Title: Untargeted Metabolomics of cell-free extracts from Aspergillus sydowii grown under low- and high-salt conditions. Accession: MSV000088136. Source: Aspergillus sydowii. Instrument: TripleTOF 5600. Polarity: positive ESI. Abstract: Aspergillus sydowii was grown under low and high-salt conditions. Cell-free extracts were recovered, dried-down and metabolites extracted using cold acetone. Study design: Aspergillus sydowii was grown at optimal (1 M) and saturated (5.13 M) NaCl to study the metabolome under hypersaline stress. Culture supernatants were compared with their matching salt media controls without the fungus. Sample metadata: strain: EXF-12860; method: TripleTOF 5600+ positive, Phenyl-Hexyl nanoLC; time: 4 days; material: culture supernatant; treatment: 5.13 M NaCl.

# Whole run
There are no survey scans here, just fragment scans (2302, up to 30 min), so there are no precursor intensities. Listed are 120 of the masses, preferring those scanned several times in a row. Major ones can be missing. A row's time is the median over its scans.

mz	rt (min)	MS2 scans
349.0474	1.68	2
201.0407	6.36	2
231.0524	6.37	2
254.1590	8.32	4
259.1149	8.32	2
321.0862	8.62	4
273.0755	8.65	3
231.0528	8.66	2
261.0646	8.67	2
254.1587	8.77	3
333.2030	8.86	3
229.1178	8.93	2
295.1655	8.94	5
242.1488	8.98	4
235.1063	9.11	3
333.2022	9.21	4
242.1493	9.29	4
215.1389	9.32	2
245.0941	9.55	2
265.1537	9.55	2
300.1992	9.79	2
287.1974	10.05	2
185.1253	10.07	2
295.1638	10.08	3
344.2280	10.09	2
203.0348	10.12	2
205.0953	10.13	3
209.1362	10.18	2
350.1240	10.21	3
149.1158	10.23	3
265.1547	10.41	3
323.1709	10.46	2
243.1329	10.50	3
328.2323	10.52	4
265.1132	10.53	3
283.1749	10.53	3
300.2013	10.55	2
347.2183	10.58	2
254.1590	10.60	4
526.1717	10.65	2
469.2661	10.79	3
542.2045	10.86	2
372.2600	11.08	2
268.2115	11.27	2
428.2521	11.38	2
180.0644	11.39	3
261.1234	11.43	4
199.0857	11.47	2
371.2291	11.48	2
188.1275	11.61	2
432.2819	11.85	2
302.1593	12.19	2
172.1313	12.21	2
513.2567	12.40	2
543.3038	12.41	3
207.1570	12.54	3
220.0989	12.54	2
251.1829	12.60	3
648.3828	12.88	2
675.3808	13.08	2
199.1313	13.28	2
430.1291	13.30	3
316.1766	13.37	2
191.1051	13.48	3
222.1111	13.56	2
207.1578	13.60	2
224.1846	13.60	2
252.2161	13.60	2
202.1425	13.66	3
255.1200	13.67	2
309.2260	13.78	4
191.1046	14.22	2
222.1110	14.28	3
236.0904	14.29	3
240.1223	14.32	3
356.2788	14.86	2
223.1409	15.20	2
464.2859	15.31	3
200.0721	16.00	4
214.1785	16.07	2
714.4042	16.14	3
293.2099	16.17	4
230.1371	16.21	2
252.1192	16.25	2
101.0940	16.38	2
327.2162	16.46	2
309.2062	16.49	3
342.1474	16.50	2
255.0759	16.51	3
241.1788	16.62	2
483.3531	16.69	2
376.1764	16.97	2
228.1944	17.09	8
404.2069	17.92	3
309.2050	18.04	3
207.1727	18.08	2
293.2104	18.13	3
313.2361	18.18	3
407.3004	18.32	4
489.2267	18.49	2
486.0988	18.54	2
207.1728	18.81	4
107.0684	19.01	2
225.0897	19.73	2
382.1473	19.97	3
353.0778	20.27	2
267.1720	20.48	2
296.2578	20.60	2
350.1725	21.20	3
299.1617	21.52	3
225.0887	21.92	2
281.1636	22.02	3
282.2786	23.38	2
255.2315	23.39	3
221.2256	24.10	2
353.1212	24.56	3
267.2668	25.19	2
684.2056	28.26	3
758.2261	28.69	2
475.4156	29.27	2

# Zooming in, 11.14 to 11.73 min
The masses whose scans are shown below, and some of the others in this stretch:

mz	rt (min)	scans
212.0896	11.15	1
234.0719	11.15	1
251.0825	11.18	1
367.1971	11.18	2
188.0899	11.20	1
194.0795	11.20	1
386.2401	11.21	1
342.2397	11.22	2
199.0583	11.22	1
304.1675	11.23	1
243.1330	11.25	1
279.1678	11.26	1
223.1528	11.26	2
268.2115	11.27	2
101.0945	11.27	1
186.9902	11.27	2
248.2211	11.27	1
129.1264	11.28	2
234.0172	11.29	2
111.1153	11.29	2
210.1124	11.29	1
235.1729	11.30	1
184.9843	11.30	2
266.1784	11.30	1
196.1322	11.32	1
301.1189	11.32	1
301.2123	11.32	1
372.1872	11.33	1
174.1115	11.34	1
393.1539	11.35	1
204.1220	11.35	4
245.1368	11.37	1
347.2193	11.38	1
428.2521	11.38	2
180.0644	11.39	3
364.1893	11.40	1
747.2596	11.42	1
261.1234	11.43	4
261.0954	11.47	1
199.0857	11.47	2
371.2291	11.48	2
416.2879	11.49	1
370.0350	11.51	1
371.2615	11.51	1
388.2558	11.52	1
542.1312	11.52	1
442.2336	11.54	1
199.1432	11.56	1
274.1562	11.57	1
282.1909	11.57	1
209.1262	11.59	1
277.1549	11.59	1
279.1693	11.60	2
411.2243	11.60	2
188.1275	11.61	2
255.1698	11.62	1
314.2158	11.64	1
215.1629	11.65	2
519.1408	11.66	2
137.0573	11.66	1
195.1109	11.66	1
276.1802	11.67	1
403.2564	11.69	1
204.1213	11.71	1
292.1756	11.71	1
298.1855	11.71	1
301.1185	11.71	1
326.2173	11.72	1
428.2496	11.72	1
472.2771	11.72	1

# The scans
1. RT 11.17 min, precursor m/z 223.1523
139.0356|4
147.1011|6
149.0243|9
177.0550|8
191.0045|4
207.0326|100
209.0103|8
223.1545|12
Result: Likely siloxane background ion.

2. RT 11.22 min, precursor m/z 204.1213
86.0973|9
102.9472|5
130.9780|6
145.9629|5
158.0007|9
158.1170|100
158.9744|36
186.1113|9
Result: Ion formula probably C9H18NO4+. Likely class: Carboxylic acids and derivatives.
Peak formulas, by exact mass:
- 86.0973: C5H12N+
- 158.1170: C8H16NO2+ (CH2O2 lost)
- 186.1113: C9H16NO3+ (H2O lost)

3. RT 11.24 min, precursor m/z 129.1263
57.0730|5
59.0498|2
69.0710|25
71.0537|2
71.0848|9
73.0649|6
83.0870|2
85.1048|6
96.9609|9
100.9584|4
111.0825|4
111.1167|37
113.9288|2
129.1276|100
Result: Ion formula C8H17O+; adduct and structure open.
Peak formulas, by exact mass:
- 59.0498: C3H7O+ (C5H10 lost)
- 69.0710: C5H9+ (C3H8O lost)
- 71.0848: C5H11+ (C3H6O lost)
- 73.0649: C4H9O+ (C4H8 lost)
- 83.0870: C6H11+ (C2H6O lost)
- 111.1167: C8H15+ (H2O lost)
- 129.1276: precursor

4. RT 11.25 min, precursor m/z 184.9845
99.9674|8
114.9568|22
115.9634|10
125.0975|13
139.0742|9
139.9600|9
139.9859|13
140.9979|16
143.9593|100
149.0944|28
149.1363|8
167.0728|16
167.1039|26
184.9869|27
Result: Likely inorganic or metal-containing ion.

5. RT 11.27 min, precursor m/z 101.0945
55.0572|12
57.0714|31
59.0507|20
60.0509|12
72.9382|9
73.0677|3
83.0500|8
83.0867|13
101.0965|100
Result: Likely formula C6H12O ([M+H]+, ion C6H13O+).
Possible structures for C6H12O [M+H]+ (probability):
- 2-Methylpentanal, CCCC(C)C=O 10%
- 1-ethyl-2-methylcyclopropan-1-ol, CCC1(O)CC1C 10%
- n-Butyl vinyl ether, C=COCCCC 10%
- 1,2,3-trimethylcyclopropan-1-ol, CC1C(C)C1(C)O 9%
- 4-methylpentanal, CC(C)CCC=O 5%
- none of these 56%
Peak formulas, by exact mass:
- 57.0714: C4H9+ (C2H4O lost)
- 59.0507: C3H7O+ (C3H6 lost)
- 83.0867: C6H11+ (H2O lost)
- 101.0965: precursor

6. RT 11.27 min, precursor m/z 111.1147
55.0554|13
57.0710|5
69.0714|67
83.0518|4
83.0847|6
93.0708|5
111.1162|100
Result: Ion formula probably C8H15+.
Peak formulas, by exact mass:
- 55.0554: C4H7+ (C4H8 lost)
- 57.0710: C4H9+ (C4H6 lost)
- 69.0714: C5H9+ (C3H6 lost)
- 83.0847: C6H11+ (C2H4 lost)
- 111.1162: precursor

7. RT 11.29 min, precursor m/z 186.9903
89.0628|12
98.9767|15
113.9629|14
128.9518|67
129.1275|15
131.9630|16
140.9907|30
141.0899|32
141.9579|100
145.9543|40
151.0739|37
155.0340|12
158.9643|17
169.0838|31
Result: Likely inorganic or metal-containing ion. This scan alone may not settle the call.

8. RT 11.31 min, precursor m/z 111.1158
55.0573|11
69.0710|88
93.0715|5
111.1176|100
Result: Ion formula C8H15+; adduct and structure open.
Peak formulas, by exact mass:
- 69.0710: C5H9+ (C3H6 lost)
- 111.1176: precursor

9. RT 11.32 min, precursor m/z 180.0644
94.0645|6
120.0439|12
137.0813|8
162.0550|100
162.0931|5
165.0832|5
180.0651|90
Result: Likely formula C9H9NO3 ([M+H]+, ion C9H10NO3+).
Peak formulas, by exact mass:
- 94.0645: C6H8N+ (C3H2O3 lost)
- 120.0439: C7H6NO+ (C2H4O2 lost)
- 162.0550: C9H8NO2+ (H2O lost)
- 180.0651: precursor

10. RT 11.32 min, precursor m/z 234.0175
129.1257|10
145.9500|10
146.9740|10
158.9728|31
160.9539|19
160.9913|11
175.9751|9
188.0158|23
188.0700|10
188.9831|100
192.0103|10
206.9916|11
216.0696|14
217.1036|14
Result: Likely inorganic or metal-containing ion.

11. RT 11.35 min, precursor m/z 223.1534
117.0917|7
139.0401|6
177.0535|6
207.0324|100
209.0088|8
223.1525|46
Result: Likely siloxane background ion.

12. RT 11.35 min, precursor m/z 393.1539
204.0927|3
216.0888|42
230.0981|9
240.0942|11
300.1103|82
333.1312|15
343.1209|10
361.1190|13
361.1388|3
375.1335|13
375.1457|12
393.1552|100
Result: [M+H]+ of C16H20N6O6; best candidate, uncertain: COC(=O)NC(C(=O)OC)C(O)Cc1c(C)nc2n(C)c3nc[nH]c3c(=O)n12.
Possible structures for C16H20N6O6 [M+H]+ (probability):
- COC(=O)NC(C(=O)OC)C(O)Cc1c(C)nc2n(C)c3nc[nH]c3c(=O)n12 61%
- COC(=O)NC(CC(O)c1c(C)nc2n(C)c3nc[nH]c3c(=O)n12)C(=O)OC (in silico) 3%
- none of these 36%
Peak formulas, by exact mass:
- 240.0942: C5H14N5O6+
- 300.1103: C14H14N5O3+ (C2H7NO3 lost)
- 333.1312: C14H17N6O4+ (C2H4O2 lost)
- 375.1457: C16H19N6O5+ (H2O lost)
- 393.1552: precursor

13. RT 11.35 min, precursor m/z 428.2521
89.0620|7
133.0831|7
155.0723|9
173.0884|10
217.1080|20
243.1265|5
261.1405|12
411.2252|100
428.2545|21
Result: Likely formula C18H34O10 ([M+NH4]+, ion C18H38NO10+).
Possible structures for C18H34O10 [M+NH4]+ (probability):
- OCCOCCOCCOCCOCCOC1COC2C(OCCO)COC12 (in silico) 7%
- OCCOCCOCCOCCOCCOCCOC1COC2C(O)COC12 (in silico) 5%
- none of these 88%
Peak formulas, by exact mass:
- 155.0723: C8H11O3+
- 217.1080: C10H17O5+
- 411.2252: C18H35O10+ (NH3 lost)
- 428.2545: precursor

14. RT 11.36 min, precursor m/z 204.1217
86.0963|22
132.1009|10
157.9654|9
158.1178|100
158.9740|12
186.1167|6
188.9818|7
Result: Ion formula probably C9H18NO4+. This scan alone may not settle the call.
Peak formulas, by exact mass:
- 86.0963: C5H12N+
- 132.1009: C6H14NO2+ (C3H4O2 lost)
- 158.1178: C8H16NO2+ (CH2O2 lost)

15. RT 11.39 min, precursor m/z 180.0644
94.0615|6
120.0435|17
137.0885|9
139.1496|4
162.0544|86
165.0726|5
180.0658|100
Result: Likely formula C9H9NO3 ([M+H]+, ion C9H10NO3+).
Peak formulas, by exact mass:
- 120.0435: C7H6NO+ (C2H4O2 lost)
- 162.0544: C9H8NO2+ (H2O lost)
- 180.0658: precursor

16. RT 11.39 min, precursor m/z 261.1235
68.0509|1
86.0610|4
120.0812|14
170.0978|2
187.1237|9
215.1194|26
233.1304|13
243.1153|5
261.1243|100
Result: Likely cyclo(-L-Phe-D-6-Hyp), O=C1C(Cc2ccccc2)N=C(O)C2(O)CCCN12 or a close isomer (C14H16N2O3, [M+H]+). Likely class: Carboxylic acids and derivatives.
Peak formulas, by exact mass:
- 68.0509: C4H6N+
- 86.0610: C4H8NO+
- 120.0812: C8H10N+
- 170.0978: C12H12N+ (C2H5NO3 lost)
- 187.1237: C12H15N2+ (C2H2O3 lost)
- 215.1194: C13H15N2O+ (CH2O2 lost)
- 233.1304: C13H17N2O2+ (CO lost)
- 243.1153: C14H15N2O2+ (H2O lost)
- 261.1243: precursor

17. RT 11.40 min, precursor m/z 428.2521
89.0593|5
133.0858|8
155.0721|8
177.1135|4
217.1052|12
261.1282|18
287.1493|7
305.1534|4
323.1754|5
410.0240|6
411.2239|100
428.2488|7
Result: Likely formula C18H34O10 ([M+NH4]+, ion C18H38NO10+).
Possible structures for C18H34O10 [M+NH4]+ (probability):
- OCCOCCOCCOCCOCCOC1COC2C(OCCO)COC12 (in silico) 7%
- OCCOCCOCCOCCOCCOCCOC1COC2C(O)COC12 (in silico) 5%
- none of these 88%
Peak formulas, by exact mass:
- 89.0593: C4H9O2+
- 133.0858: C6H13O3+
- 155.0721: C8H11O3+
- 177.1135: C8H17O4+
- 217.1052: C10H17O5+
- 411.2239: C18H35O10+ (NH3 lost)
- 428.2488: precursor

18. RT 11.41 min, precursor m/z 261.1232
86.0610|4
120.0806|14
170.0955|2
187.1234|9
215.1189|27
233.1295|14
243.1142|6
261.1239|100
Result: Likely cyclo(-L-Phe-D-6-Hyp), O=C1C(Cc2ccccc2)N=C(O)C2(O)CCCN12 or a close isomer (C14H16N2O3, [M+H]+). Likely class: Carboxylic acids and derivatives.
Peak formulas, by exact mass:
- 86.0610: C4H8NO+
- 120.0806: C8H10N+
- 170.0955: C12H12N+ (C2H5NO3 lost)
- 187.1234: C12H15N2+ (C2H2O3 lost)
- 215.1189: C13H15N2O+ (CH2O2 lost)
- 233.1295: C13H17N2O2+ (CO lost)
- 243.1142: C14H15N2O2+ (H2O lost)
- 261.1239: precursor

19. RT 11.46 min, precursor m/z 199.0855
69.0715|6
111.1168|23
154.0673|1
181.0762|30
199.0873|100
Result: Likely formula C12H10N2O ([M+H]+, ion C12H11N2O+).
Peak formulas, by exact mass:
- 181.0762: C12H9N2+ (H2O lost)
- 199.0873: precursor

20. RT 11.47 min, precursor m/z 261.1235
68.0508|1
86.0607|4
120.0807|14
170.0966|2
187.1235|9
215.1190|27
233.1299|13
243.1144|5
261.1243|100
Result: Likely cyclo(-L-Phe-D-6-Hyp), O=C1C(Cc2ccccc2)N=C(O)C2(O)CCCN12 or a close isomer (C14H16N2O3, [M+H]+). Likely class: Carboxylic acids and derivatives.
Peak formulas, by exact mass:
- 68.0508: C4H6N+
- 86.0607: C4H8NO+
- 120.0807: C8H10N+
- 170.0966: C12H12N+ (C2H5NO3 lost)
- 187.1235: C12H15N2+ (C2H2O3 lost)
- 215.1190: C13H15N2O+ (CH2O2 lost)
- 233.1299: C13H17N2O2+ (CO lost)
- 243.1144: C14H15N2O2+ (H2O lost)
- 261.1243: precursor

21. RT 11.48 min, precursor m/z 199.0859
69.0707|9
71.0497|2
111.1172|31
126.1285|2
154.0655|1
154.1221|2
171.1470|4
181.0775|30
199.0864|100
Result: Likely formula C12H10N2O ([M+H]+, ion C12H11N2O+).

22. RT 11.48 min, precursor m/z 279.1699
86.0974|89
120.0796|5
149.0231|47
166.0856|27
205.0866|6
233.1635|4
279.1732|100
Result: Likely formula C15H22N2O3 ([M+H]+, ion C15H23N2O3+). Likely class: Carboxylic acids and derivatives.
Possible structures for C15H22N2O3 [M+H]+ (probability):
- H-Ile-Phe, CCC(C)C(N)C(=O)NC(Cc1ccccc1)C(=O)O 17%
- H-Leu-Phe-OH, CC(C)CC(N)C(=O)NC(Cc1ccccc1)C(=O)O 6%
- none of these 77%
Peak formulas, by exact mass:
- 86.0974: C5H12N+
- 120.0796: C8H10N+
- 149.0231: C8H5O3+
- 166.0856: C9H12NO2+
- 205.0866: C12H13O3+ (C3H10N2 lost)
- 233.1635: C14H21N2O+ (CH2O2 lost)
- 279.1732: precursor

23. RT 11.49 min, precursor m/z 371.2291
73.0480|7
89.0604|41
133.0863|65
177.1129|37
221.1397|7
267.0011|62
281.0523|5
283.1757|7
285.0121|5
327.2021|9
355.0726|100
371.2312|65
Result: Likely siloxane background ion.

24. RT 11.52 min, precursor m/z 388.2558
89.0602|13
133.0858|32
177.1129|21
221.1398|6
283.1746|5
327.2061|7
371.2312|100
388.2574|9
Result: C16H34O9, seen as [M+NH4]+; assigned to Octaethylene glycol, OCCOCCOCCOCCOCCOCCOCCOCCO. Likely class: Organooxygen compounds.
Possible structures for C16H34O9 [M+NH4]+ (probability):
- Octaethylene glycol, OCCOCCOCCOCCOCCOCCOCCOCCO 91%
- none of these 9%
Peak formulas, by exact mass:
- 89.0602: C4H9O2+ (piece *CCOCCO)
- 133.0858: C6H13O3+ (piece *CCOCCOCCO)
- 177.1129: C8H17O4+ (piece *CCOCCOCCOCCO)
- 283.1746: C12H27O7+ (piece *OCCOCCOCCOCCOCCOCCO)
- 371.2312: C16H35O9+ (NH3 lost)
- 388.2574: precursor

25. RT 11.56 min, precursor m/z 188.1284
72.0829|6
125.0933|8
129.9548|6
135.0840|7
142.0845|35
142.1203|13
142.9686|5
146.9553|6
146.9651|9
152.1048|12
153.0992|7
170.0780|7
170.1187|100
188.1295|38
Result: Likely formula C9H17NO3 ([M+H]+, ion C9H18NO3+).
Peak formulas, by exact mass:
- 170.1187: C9H16NO2+ (H2O lost)
- 188.1295: precursor

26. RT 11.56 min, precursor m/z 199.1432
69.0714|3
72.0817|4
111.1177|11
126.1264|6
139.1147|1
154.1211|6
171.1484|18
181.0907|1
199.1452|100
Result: Likely formula C10H18N2O2 ([M+H]+, ion C10H19N2O2+).
Possible structures (probability):
- 3,6-Diisopropylpiperazine-2,5-dione, CC(C)C1NC(=O)C(C(C)C)NC1=O as [M+H]+ 48%
- 3,6-diethyl-3,6-dimethylpiperazine-2,5-dione, CCC1(C)NC(=O)C(C)(CC)NC1=O as [M+H]+ 6%
- 3-propan-2-yl-6-propylpiperazine-2,5-dione, CCCC1NC(=O)C(C(C)C)NC1=O as [M+H]+ 6%
- Valylvaline, CC(C)C(N)C(=O)NC(C(=O)O)C(C)C as [M+H-H2O]+ 3%
- 3-ethyl-3-methyl-6-propan-2-ylpiperazine-2,5-dione, CCC1(C)NC(=O)C(C(C)C)NC1=O as [M+H]+ 3%
- none of these 34%
Peak formulas, by exact mass:
- 69.0714: C5H9+
- 72.0817: C4H10N+
- 111.1177: C8H15+ (C2H4N2O2 lost)
- 126.1264: C8H16N+ (C2H3NO2 lost)
- 154.1211: C9H16NO+ (CH3NO lost)
- 171.1484: C9H19N2O+ (CO lost)
- 199.1452: precursor

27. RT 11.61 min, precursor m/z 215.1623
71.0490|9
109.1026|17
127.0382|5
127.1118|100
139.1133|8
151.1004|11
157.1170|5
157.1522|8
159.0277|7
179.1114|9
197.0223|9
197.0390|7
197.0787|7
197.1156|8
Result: Ion formula probably C12H23O3+. This scan alone may not settle the call.
Peak formulas, by exact mass:
- 71.0490: C4H7O+
- 109.1026: C8H13+
- 127.1118: C8H15O+ (C4H8O2 lost)
- 139.1133: C9H15O+ (C3H8O2 lost)

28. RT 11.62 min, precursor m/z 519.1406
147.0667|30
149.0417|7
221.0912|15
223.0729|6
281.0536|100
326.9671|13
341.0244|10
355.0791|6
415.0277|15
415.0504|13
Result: Likely siloxane background ion.

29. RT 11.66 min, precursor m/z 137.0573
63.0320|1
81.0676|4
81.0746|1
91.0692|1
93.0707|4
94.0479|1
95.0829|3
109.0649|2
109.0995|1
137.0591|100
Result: Ion formula probably C6H10NaO2+. Another ion of the same compound would help confirm this.

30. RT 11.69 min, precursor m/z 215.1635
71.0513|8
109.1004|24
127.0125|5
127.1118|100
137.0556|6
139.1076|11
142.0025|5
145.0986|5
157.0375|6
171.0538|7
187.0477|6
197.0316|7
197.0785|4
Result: Ion formula probably C12H23O3+. This scan alone may not settle the call.
Peak formulas, by exact mass:
- 109.1004: C8H13+
- 127.1118: C8H15O+ (C4H8O2 lost)

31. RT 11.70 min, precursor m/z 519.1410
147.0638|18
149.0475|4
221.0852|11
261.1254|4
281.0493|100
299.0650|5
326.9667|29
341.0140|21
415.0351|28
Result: Likely siloxane background ion.

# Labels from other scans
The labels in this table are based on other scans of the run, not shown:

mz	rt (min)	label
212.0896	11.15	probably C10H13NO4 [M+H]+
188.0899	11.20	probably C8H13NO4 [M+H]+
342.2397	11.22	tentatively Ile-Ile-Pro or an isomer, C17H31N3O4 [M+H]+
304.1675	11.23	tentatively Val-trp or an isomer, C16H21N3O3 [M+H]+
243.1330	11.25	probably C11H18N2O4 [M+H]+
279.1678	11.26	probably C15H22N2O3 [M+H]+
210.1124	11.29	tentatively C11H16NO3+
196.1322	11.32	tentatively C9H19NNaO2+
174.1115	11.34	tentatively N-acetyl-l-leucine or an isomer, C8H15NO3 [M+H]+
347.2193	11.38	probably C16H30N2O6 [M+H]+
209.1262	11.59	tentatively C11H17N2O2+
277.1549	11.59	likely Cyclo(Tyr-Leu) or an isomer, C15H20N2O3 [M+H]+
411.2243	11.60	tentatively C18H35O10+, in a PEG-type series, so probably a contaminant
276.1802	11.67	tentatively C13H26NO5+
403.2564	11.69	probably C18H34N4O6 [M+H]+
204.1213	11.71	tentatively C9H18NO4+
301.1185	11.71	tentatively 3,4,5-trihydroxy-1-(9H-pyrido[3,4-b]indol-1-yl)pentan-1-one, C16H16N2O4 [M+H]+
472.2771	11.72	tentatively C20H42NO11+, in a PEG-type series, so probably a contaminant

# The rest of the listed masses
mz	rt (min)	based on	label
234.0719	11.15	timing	probably [M+Na]+ of the molecule that gives 212.0896 (C10H13NO4)
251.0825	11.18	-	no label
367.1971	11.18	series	probably an ethoxylated polymer, in a series 44.026 Da apart in neutral mass
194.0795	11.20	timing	probably [M+H-H2O]+ of the molecule that gives 212.0896 (C10H13NO4)
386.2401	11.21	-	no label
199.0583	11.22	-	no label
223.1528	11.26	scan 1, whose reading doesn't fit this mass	no label
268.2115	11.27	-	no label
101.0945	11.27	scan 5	probably C6H12O [M+H]+
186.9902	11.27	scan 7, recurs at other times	probably an inorganic or metal-containing ion (perhaps background, or a peak's tail)
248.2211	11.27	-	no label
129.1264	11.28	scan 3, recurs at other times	C8H17O+ (perhaps background, or a peak's tail)
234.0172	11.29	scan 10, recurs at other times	probably an inorganic or metal-containing ion (perhaps background, or a peak's tail)
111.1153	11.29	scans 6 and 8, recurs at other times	tentatively C8H15+ (perhaps background, or a peak's tail)
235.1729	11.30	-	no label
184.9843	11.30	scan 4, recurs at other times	probably an inorganic or metal-containing ion (perhaps background, or a peak's tail)
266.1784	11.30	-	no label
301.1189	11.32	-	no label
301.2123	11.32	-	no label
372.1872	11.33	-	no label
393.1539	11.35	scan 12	tentatively COC(=O)NC(C(=O)OC)C(O)Cc1c(C)nc2n(C)c3nc[nH]c3c(=O)n12, C16H20N6O6 [M+H]+
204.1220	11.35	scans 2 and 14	tentatively C9H18NO4+
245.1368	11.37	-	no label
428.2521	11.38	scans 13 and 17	probably C18H34O10 [M+NH4]+, in a PEG-type series, so probably a contaminant
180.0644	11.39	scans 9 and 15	probably C9H9NO3 [M+H]+
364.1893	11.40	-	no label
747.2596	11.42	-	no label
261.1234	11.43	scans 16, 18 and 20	likely cyclo(-L-Phe-D-6-Hyp) or an isomer, C14H16N2O3 [M+H]+
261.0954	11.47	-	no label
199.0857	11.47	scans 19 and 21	probably C12H10N2O [M+H]+
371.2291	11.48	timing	probably [M+H]+ of the molecule that gives 388.2558 (Octaethylene glycol), usually a lab contaminant
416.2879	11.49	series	probably an ethoxylated polymer, in a series 44.026 Da apart in neutral mass
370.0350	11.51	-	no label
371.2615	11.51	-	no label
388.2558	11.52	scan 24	Octaethylene glycol, C16H34O9 [M+NH4]+, usually a lab contaminant
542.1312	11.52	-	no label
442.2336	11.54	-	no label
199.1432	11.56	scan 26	probably C10H18N2O2 [M+H]+
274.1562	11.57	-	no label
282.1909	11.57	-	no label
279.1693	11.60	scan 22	probably C15H22N2O3 [M+H]+
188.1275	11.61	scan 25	probably C9H17NO3 [M+H]+
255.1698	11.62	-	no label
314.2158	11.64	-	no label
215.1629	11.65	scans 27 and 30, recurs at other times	tentatively C12H23O3+ (perhaps background, or a peak's tail)
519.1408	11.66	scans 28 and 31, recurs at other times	probably a siloxane background ion (perhaps background, or a peak's tail)
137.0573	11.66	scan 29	tentatively C6H10NaO2+
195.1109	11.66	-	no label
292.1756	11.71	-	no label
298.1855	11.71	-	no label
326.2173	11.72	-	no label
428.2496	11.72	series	probably an ethoxylated polymer, in a series 44.026 Da apart in neutral mass

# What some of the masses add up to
- At 11.15 min, 3 masses probably come from one molecule, C10H13NO4: 212.0896 [M+H]+, 234.0719 [M+Na]+ and 194.0795 [M+H-H2O]+.
- At 11.52 min, 2 masses probably come from one molecule, Octaethylene glycol (C16H34O9), usually a lab contaminant: 388.2558 [M+NH4]+ and 371.2291 [M+H]+.